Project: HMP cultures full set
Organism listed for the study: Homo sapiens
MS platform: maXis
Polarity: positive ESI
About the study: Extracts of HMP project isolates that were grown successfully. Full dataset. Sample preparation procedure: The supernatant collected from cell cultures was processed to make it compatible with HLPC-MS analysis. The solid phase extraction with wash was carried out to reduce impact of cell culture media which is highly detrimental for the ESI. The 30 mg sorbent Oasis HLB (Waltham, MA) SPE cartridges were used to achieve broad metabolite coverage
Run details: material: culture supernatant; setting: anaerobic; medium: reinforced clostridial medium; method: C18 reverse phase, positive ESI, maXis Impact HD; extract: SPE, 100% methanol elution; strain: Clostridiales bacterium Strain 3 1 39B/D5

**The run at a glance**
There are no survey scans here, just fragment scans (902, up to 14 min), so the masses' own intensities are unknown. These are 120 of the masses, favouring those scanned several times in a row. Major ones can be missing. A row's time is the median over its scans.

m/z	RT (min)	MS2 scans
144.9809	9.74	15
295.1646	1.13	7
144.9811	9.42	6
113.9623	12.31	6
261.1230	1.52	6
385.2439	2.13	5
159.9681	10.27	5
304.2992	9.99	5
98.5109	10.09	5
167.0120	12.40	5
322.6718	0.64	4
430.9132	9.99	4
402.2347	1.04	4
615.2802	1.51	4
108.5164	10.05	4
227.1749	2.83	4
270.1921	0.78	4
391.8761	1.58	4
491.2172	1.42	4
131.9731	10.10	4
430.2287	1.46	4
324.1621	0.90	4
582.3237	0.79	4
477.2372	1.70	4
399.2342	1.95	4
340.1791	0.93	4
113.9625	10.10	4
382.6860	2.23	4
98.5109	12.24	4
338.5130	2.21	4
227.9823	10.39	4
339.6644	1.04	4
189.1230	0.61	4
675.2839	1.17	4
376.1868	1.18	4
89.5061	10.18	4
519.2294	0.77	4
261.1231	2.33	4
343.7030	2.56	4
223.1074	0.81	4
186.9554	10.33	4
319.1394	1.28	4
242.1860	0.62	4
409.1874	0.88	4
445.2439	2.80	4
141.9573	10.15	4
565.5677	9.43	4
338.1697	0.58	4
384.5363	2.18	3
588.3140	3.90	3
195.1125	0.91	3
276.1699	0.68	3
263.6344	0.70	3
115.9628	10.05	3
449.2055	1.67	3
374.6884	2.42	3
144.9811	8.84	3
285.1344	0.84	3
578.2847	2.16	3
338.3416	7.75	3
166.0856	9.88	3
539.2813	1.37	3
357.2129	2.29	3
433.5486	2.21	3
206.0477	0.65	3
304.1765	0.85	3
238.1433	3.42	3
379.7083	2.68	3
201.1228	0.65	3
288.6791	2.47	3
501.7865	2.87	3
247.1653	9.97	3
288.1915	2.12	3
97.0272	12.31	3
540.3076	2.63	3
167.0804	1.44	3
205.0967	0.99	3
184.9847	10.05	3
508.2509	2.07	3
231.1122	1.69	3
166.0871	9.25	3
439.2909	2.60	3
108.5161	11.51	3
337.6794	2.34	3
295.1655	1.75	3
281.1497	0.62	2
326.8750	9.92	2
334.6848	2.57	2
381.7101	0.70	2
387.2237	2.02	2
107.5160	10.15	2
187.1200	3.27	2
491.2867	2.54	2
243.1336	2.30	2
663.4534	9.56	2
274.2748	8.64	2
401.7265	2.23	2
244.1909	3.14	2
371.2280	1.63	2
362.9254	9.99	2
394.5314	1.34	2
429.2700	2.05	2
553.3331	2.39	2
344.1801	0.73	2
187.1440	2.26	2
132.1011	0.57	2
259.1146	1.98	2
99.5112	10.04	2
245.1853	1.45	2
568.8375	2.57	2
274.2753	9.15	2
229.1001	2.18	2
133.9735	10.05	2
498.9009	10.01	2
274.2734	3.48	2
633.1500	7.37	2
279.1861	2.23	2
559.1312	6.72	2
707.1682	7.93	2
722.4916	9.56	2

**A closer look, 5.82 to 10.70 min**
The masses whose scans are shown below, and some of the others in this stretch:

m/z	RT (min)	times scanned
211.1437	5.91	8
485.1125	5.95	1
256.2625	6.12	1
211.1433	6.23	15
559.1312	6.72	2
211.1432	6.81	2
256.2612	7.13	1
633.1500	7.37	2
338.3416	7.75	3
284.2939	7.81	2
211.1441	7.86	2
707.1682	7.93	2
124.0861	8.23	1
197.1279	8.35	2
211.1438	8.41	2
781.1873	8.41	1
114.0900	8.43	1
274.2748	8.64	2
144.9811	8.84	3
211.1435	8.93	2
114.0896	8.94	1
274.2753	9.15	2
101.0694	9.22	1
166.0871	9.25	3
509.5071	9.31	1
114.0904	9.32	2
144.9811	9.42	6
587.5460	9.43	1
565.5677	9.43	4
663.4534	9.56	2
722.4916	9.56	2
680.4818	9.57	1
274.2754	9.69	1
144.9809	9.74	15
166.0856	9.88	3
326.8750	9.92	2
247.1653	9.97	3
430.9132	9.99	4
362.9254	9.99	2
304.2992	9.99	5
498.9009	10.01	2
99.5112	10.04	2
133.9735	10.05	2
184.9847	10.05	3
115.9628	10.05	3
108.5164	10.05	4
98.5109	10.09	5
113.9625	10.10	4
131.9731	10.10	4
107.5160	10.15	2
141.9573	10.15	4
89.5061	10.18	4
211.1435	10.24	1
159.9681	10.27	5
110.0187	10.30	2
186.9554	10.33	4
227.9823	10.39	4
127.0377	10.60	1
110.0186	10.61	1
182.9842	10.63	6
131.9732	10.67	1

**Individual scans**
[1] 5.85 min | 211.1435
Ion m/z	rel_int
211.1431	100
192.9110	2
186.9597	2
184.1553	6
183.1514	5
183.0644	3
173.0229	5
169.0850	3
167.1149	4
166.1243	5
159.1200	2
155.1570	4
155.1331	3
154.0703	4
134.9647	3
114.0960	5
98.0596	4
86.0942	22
Ion formula probably C11H19N2O2+.

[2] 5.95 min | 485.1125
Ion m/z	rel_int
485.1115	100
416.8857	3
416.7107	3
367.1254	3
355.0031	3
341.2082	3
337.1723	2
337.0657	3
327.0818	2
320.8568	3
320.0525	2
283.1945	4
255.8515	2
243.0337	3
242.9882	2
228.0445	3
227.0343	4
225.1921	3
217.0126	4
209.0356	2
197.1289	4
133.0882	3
Ion formula probably C23H21F3N2NaO3S+. This ion alone may not settle the call.

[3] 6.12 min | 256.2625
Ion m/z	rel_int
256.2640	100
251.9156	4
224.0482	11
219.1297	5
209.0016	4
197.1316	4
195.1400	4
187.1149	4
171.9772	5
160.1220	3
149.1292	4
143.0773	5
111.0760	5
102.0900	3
Ion formula probably C16H34NO+. This scan alone may not settle the call.

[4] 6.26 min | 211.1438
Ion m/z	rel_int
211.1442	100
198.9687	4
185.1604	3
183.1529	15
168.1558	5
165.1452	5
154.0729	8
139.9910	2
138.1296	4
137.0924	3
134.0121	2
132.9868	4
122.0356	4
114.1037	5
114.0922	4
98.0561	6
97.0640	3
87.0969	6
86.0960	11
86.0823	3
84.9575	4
Ion formula probably C11H19N2O2+.

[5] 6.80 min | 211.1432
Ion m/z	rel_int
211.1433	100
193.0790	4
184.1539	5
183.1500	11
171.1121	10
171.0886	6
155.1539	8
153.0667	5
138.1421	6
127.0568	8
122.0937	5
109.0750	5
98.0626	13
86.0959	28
Ion formula probably C11H19N2O2+. (p = 0.84).
Assigned peaks: 86.0959: C5H12N+ | 109.0750: C6H9N2+ | 155.1539: C9H19N2+ (loss of C2O2) | 171.1121: C8H15N2O2+ (loss of C3H4) | 183.1500: C10H19N2O+ (loss of CO) | 211.1433: precursor
Structure candidates for C11H18N2O2 [M+H]+, most likely first: Cyclo(proline-leucine), CC(C)CC1NC(=O)C2CCCN2C1=O, p=8% | CCCCC1NC(=O)C2CCCN2C1=O, p=6% | not listed, p=86%

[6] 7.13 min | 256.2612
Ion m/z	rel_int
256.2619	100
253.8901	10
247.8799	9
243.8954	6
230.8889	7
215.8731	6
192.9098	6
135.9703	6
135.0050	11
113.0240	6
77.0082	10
Ion formula probably C16H34NO+. This scan alone may not settle the call.

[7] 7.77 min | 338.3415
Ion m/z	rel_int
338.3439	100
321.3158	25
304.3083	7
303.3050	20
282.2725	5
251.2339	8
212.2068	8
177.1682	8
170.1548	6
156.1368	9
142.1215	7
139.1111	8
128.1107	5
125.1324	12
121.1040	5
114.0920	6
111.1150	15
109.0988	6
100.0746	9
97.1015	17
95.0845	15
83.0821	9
Formula candidates: C22H44NO+, score 0.86. The first would be C22H43NO as [M+H]+. If C22H44NO+: fragments: 321.3158 C22H41O+, 303.3050 C22H39+, 156.1368 C9H18NO+, 142.1215 C8H16NO+, 139.1111 C9H15O+, 125.1324 C9H17+, 114.0920 C6H12NO+, 100.0746 C5H10NO+, 97.1015 C7H13+, 95.0845 C7H11+. Losses from the precursor: NH3 to 321.3158, H2O + NH3 to 303.3050.

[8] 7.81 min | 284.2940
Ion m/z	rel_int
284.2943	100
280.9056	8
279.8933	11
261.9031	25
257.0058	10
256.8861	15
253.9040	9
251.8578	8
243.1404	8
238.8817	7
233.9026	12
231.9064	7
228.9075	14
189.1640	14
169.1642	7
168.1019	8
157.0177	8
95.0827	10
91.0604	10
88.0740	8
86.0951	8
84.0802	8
Ion formula probably C18H38NO+.

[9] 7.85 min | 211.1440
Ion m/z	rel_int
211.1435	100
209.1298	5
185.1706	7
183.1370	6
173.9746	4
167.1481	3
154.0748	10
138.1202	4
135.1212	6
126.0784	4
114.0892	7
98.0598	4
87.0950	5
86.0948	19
The ion is C11H19N2O2+. This scan alone may not settle the call.

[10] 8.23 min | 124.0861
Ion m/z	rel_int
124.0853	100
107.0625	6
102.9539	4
Ion formula probably C6H10N3+. This scan alone may not settle the call.

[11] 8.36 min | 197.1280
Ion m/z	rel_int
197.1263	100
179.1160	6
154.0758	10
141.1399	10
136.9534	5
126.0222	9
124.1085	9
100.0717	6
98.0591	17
Ion C10H17N2O2+, likely [M+H]+ of C10H16N2O2; structure open.

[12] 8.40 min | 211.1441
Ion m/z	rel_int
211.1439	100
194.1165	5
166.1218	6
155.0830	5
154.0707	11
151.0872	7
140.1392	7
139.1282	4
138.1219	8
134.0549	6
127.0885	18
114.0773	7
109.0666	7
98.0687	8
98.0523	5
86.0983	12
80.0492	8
Ion C11H19N2O2+, likely [M+H]+ of C11H18N2O2; structure open.

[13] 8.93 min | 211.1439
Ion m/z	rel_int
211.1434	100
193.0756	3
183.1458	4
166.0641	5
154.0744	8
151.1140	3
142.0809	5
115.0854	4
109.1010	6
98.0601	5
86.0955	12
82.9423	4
Ion C11H19N2O2+, likely [M+H]+ of C11H18N2O2; structure open. (p = 0.95).
Assigned peaks: 86.0955: C5H12N+ | 98.0601: C5H8NO+ | 109.1010: C8H13+ | 115.0854: C5H11N2O+ (loss of C6H8O) | 154.0744: C7H10N2O2+• | 211.1434: precursor
Structure candidates for C11H18N2O2 [M+H]+, most likely first: Cyclo(proline-leucine), CC(C)CC1NC(=O)C2CCCN2C1=O, p=26% | CCCCC1NC(=O)C2CCCN2C1=O, p=4% | not listed, p=70%

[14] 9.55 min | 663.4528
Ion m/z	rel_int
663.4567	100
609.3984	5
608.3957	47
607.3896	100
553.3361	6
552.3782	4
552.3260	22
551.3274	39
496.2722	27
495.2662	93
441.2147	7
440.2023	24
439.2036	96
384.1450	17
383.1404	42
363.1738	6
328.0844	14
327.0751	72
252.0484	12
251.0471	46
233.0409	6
Formula C42H63O4P, ion [M+H]+. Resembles Tris(2,4-di-tert-butylphenyl)phosphate (CC(C)(C)c1ccc(OP(=O)(Oc2ccc(C(C)(C)C)cc2C(C)(C)C)Oc2ccc(C(C)(C)C)cc2C(C)(C)C)c(C(C)(C)C)c1) but not peak for peak; possibly an isomer.
Assigned peaks: 327.0751: C18H16O4P+ | 328.0844: C18H17O4P+• | 383.1404: C22H24O4P+ | 439.2036: C26H32O4P+ | 441.2147: C26H34O4P+ | 495.2662: C30H40O4P+ | 551.3274: C34H48O4P+ | 607.3896: C38H56O4P+ (loss of C4H8) | 663.4567: precursor

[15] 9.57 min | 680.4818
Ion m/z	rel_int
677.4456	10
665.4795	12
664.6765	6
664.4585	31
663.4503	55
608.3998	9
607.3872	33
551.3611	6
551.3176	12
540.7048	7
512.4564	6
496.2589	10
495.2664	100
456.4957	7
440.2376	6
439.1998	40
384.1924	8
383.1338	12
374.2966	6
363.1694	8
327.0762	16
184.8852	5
Comes out with scan 14, and the two masses fit one molecule, C42H63O4P, as [M+H]+ there and [M+NH4]+ here. Likely Tris(2,4-di-tert-butylphenyl)phosphate, CC(C)(C)c1ccc(OP(=O)(Oc2ccc(C(C)(C)C)cc2C(C)(C)C)Oc2ccc(C(C)(C)C)cc2C(C)(C)C)c(C(C)(C)C)c1 (C42H63O4P, [M+NH4]+). This scan alone may not settle the call. (p = 0.74).
Assigned peaks: 327.0762: C18H16O4P+ | 363.1694: C20H28O4P+ | 439.1998: C26H32O4P+ | 495.2664: C30H40O4P+ | 496.2589: C29H39NO4P+ | 551.3611: C35H52O3P+ | 607.3872: C38H56O4P+ (loss of C4H11N) | 663.4503: C42H64O4P+ (loss of NH3) | 664.4585: C42H65O4P+•
Structure candidates for C42H63O4P [M+NH4]+, most likely first: Tris(2,4-di-tert-butylphenyl)phosphate, CC(C)(C)c1ccc(OP(=O)(Oc2ccc(C(C)(C)C)cc2C(C)(C)C)Oc2ccc(C(C)(C)C)cc2C(C)(C)C)c(C(C)(C)C)c1, p=74% | not listed, p=26%

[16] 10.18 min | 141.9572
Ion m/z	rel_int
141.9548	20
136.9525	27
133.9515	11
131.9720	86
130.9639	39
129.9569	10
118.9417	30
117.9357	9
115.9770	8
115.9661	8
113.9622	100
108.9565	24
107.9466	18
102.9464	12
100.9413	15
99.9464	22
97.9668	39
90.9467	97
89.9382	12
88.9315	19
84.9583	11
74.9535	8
Likely inorganic or metal-containing ion. (p = 0.80)

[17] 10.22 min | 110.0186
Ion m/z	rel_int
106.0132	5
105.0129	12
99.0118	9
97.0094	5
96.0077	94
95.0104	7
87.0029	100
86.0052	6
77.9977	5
Likely inorganic or metal-containing ion. (p = 0.81)

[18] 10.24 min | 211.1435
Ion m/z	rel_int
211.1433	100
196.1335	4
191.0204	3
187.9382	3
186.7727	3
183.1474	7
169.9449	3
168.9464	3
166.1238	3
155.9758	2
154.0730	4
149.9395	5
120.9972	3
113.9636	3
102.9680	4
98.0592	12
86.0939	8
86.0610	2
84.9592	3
Ion formula probably C11H19N2O2+.

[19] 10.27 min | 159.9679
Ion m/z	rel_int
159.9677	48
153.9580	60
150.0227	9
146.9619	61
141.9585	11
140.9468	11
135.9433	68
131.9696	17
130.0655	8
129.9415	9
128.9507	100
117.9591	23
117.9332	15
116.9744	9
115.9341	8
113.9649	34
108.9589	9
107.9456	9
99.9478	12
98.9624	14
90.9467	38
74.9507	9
Likely inorganic or metal-containing ion. (p = 0.80)

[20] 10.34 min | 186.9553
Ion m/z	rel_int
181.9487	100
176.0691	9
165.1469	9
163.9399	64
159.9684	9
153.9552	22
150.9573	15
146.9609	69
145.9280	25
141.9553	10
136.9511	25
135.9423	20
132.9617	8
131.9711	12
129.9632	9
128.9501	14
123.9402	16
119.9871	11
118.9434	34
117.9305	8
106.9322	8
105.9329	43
Likely inorganic or metal-containing ion. (p = 0.80)

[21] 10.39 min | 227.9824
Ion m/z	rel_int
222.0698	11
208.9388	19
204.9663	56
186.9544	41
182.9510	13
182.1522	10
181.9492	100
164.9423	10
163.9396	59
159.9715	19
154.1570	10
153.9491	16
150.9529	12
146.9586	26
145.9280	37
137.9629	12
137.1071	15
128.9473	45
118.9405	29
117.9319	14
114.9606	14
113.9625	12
Likely inorganic or metal-containing ion. This scan alone may not settle the call. (p = 0.78)

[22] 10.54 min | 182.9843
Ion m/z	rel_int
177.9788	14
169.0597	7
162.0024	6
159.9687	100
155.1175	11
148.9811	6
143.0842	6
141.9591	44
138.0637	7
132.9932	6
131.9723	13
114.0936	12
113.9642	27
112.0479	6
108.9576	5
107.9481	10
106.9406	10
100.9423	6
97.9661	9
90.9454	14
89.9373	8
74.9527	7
Likely inorganic or metal-containing ion. (p = 0.80)

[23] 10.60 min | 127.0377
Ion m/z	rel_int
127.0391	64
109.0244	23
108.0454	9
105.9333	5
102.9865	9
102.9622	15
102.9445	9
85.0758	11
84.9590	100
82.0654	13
Unassigned.

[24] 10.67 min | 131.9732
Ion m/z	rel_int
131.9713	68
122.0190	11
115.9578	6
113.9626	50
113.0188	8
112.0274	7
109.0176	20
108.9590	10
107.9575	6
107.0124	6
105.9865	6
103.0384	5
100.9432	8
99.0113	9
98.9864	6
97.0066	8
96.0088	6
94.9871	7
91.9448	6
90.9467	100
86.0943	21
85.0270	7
Losses from the precursor: H2O to 113.9626.

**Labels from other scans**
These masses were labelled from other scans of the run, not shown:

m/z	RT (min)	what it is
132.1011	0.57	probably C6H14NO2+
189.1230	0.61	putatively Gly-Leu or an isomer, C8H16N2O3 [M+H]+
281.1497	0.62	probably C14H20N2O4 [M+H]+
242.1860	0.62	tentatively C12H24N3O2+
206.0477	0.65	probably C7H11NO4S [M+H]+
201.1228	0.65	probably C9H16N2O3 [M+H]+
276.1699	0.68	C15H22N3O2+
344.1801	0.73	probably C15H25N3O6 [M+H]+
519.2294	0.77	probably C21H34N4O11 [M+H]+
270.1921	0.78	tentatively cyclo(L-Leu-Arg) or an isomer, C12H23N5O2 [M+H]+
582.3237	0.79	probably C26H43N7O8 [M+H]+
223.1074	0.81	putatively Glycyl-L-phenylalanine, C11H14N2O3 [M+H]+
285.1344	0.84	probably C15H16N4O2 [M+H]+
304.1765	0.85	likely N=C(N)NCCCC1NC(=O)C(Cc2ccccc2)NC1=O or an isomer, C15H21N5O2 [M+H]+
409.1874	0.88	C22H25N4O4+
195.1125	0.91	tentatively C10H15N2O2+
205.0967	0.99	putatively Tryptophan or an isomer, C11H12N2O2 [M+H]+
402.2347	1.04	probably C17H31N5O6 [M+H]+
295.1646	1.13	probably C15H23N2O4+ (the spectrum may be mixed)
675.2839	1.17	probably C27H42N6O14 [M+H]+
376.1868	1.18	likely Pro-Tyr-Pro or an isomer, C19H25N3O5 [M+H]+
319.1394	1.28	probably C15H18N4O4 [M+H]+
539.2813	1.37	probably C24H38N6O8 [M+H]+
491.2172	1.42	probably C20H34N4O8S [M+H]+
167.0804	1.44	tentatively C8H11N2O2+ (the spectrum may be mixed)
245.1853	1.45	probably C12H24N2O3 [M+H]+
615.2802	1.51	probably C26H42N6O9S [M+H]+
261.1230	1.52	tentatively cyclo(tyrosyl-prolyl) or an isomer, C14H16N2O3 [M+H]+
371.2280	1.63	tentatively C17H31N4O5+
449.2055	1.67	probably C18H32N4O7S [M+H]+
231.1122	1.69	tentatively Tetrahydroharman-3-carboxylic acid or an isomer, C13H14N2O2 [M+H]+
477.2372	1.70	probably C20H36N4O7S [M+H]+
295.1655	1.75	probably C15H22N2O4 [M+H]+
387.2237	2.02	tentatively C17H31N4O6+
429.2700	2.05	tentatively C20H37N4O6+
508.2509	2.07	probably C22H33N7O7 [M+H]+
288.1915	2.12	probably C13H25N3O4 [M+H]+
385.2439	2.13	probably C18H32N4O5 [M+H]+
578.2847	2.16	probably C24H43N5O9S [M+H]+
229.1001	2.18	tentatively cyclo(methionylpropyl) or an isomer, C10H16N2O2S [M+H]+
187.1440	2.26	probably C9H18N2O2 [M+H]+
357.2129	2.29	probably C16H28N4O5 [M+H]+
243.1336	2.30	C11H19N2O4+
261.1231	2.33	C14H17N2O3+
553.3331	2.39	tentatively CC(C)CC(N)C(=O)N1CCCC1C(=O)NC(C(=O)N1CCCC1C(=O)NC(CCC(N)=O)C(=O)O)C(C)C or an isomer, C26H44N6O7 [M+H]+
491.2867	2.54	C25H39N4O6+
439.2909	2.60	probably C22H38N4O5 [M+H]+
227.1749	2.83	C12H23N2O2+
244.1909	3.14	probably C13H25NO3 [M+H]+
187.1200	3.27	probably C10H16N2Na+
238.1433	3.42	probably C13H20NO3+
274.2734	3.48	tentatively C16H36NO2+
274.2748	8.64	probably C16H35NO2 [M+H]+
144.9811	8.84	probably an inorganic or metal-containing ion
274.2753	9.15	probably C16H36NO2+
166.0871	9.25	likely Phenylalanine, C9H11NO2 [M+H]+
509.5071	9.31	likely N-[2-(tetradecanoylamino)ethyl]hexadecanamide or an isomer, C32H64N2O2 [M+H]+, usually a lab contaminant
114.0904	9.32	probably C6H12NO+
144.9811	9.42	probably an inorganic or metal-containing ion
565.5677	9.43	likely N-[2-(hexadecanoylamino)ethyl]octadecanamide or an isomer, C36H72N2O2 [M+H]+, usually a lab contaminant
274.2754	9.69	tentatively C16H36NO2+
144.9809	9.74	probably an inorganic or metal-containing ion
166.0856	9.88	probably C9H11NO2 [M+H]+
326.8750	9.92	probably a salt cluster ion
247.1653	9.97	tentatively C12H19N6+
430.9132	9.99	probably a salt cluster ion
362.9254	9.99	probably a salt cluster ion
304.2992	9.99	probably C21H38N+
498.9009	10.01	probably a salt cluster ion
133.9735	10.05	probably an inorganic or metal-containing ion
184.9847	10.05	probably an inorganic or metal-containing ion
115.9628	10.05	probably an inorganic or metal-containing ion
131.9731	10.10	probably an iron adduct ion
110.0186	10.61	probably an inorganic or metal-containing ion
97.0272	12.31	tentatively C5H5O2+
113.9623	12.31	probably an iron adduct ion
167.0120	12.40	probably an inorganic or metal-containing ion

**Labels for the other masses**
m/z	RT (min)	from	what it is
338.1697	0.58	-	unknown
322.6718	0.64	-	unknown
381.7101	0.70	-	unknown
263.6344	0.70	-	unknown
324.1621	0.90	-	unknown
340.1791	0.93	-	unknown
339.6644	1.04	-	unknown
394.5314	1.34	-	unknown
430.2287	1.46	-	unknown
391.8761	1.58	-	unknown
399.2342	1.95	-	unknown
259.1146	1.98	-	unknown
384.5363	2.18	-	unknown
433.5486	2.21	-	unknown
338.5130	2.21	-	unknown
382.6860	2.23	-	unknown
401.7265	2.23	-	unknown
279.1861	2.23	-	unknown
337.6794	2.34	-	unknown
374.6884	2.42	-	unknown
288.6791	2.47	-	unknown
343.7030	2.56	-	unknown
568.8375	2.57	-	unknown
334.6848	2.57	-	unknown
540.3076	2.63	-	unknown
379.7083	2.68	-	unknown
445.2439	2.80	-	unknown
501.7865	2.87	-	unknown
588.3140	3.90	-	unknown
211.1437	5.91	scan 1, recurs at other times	tentatively C11H19N2O2+ (perhaps background, or a peak's tail)
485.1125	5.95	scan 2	tentatively C23H21F3N2NaO3S+
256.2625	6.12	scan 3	tentatively C16H34NO+
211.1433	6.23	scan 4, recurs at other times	tentatively C11H19N2O2+ (perhaps background, or a peak's tail)
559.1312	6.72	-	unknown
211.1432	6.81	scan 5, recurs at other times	tentatively C11H19N2O2+ (perhaps background, or a peak's tail)
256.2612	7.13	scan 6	tentatively C16H34NO+
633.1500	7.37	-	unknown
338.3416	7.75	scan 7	unknown
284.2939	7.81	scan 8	tentatively C18H38NO+
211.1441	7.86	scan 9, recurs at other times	probably C11H19N2O2+ (perhaps background, or a peak's tail)
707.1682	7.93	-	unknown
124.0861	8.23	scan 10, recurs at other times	tentatively C6H10N3+ (perhaps background, or a peak's tail)
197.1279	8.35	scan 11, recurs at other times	probably C10H16N2O2 [M+H]+ (perhaps background, or a peak's tail)
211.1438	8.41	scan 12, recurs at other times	probably C11H18N2O2 [M+H]+ (perhaps background, or a peak's tail)
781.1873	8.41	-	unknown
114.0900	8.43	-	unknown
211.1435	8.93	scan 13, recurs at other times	probably C11H18N2O2 [M+H]+ (perhaps background, or a peak's tail)
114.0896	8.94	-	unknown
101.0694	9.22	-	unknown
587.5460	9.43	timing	probably [M+Na]+ of the molecule that gives 565.5677 (likely N-[2-(hexadecanoylamino)ethyl]octadecanamide or an isomer), usually a lab contaminant
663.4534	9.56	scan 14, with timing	probably [M+H]+ of the molecule that gives 680.4818 (likely Tris(2,4-di-tert-butylphenyl)phosphate), usually a lab contaminant
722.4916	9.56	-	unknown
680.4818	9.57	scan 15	likely Tris(2,4-di-tert-butylphenyl)phosphate, C42H63O4P [M+NH4]+, usually a lab contaminant
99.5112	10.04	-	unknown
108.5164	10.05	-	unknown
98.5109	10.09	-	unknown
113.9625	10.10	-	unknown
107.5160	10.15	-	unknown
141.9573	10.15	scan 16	probably an inorganic or metal-containing ion
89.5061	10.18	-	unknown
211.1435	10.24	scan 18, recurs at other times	tentatively C11H19N2O2+ (perhaps background, or a peak's tail)
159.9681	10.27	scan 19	probably an inorganic or metal-containing ion
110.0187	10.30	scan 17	probably an inorganic or metal-containing ion
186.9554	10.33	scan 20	probably an inorganic or metal-containing ion
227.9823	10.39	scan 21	probably an inorganic or metal-containing ion
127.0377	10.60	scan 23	unknown
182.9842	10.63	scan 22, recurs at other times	probably an inorganic or metal-containing ion (perhaps background, or a peak's tail)
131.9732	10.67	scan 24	unknown
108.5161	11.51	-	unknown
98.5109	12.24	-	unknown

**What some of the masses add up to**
- At 9.43 min, 2 masses probably come from one molecule, likely N-[2-(hexadecanoylamino)ethyl]octadecanamide or an isomer (C36H72N2O2), usually a lab contaminant: 565.5677 [M+H]+ and 587.5460 [M+Na]+.
- At 9.57 min, 2 masses probably come from one molecule, likely Tris(2,4-di-tert-butylphenyl)phosphate (C42H63O4P), usually a lab contaminant: 680.4818 [M+NH4]+ and 663.4534 [M+H]+.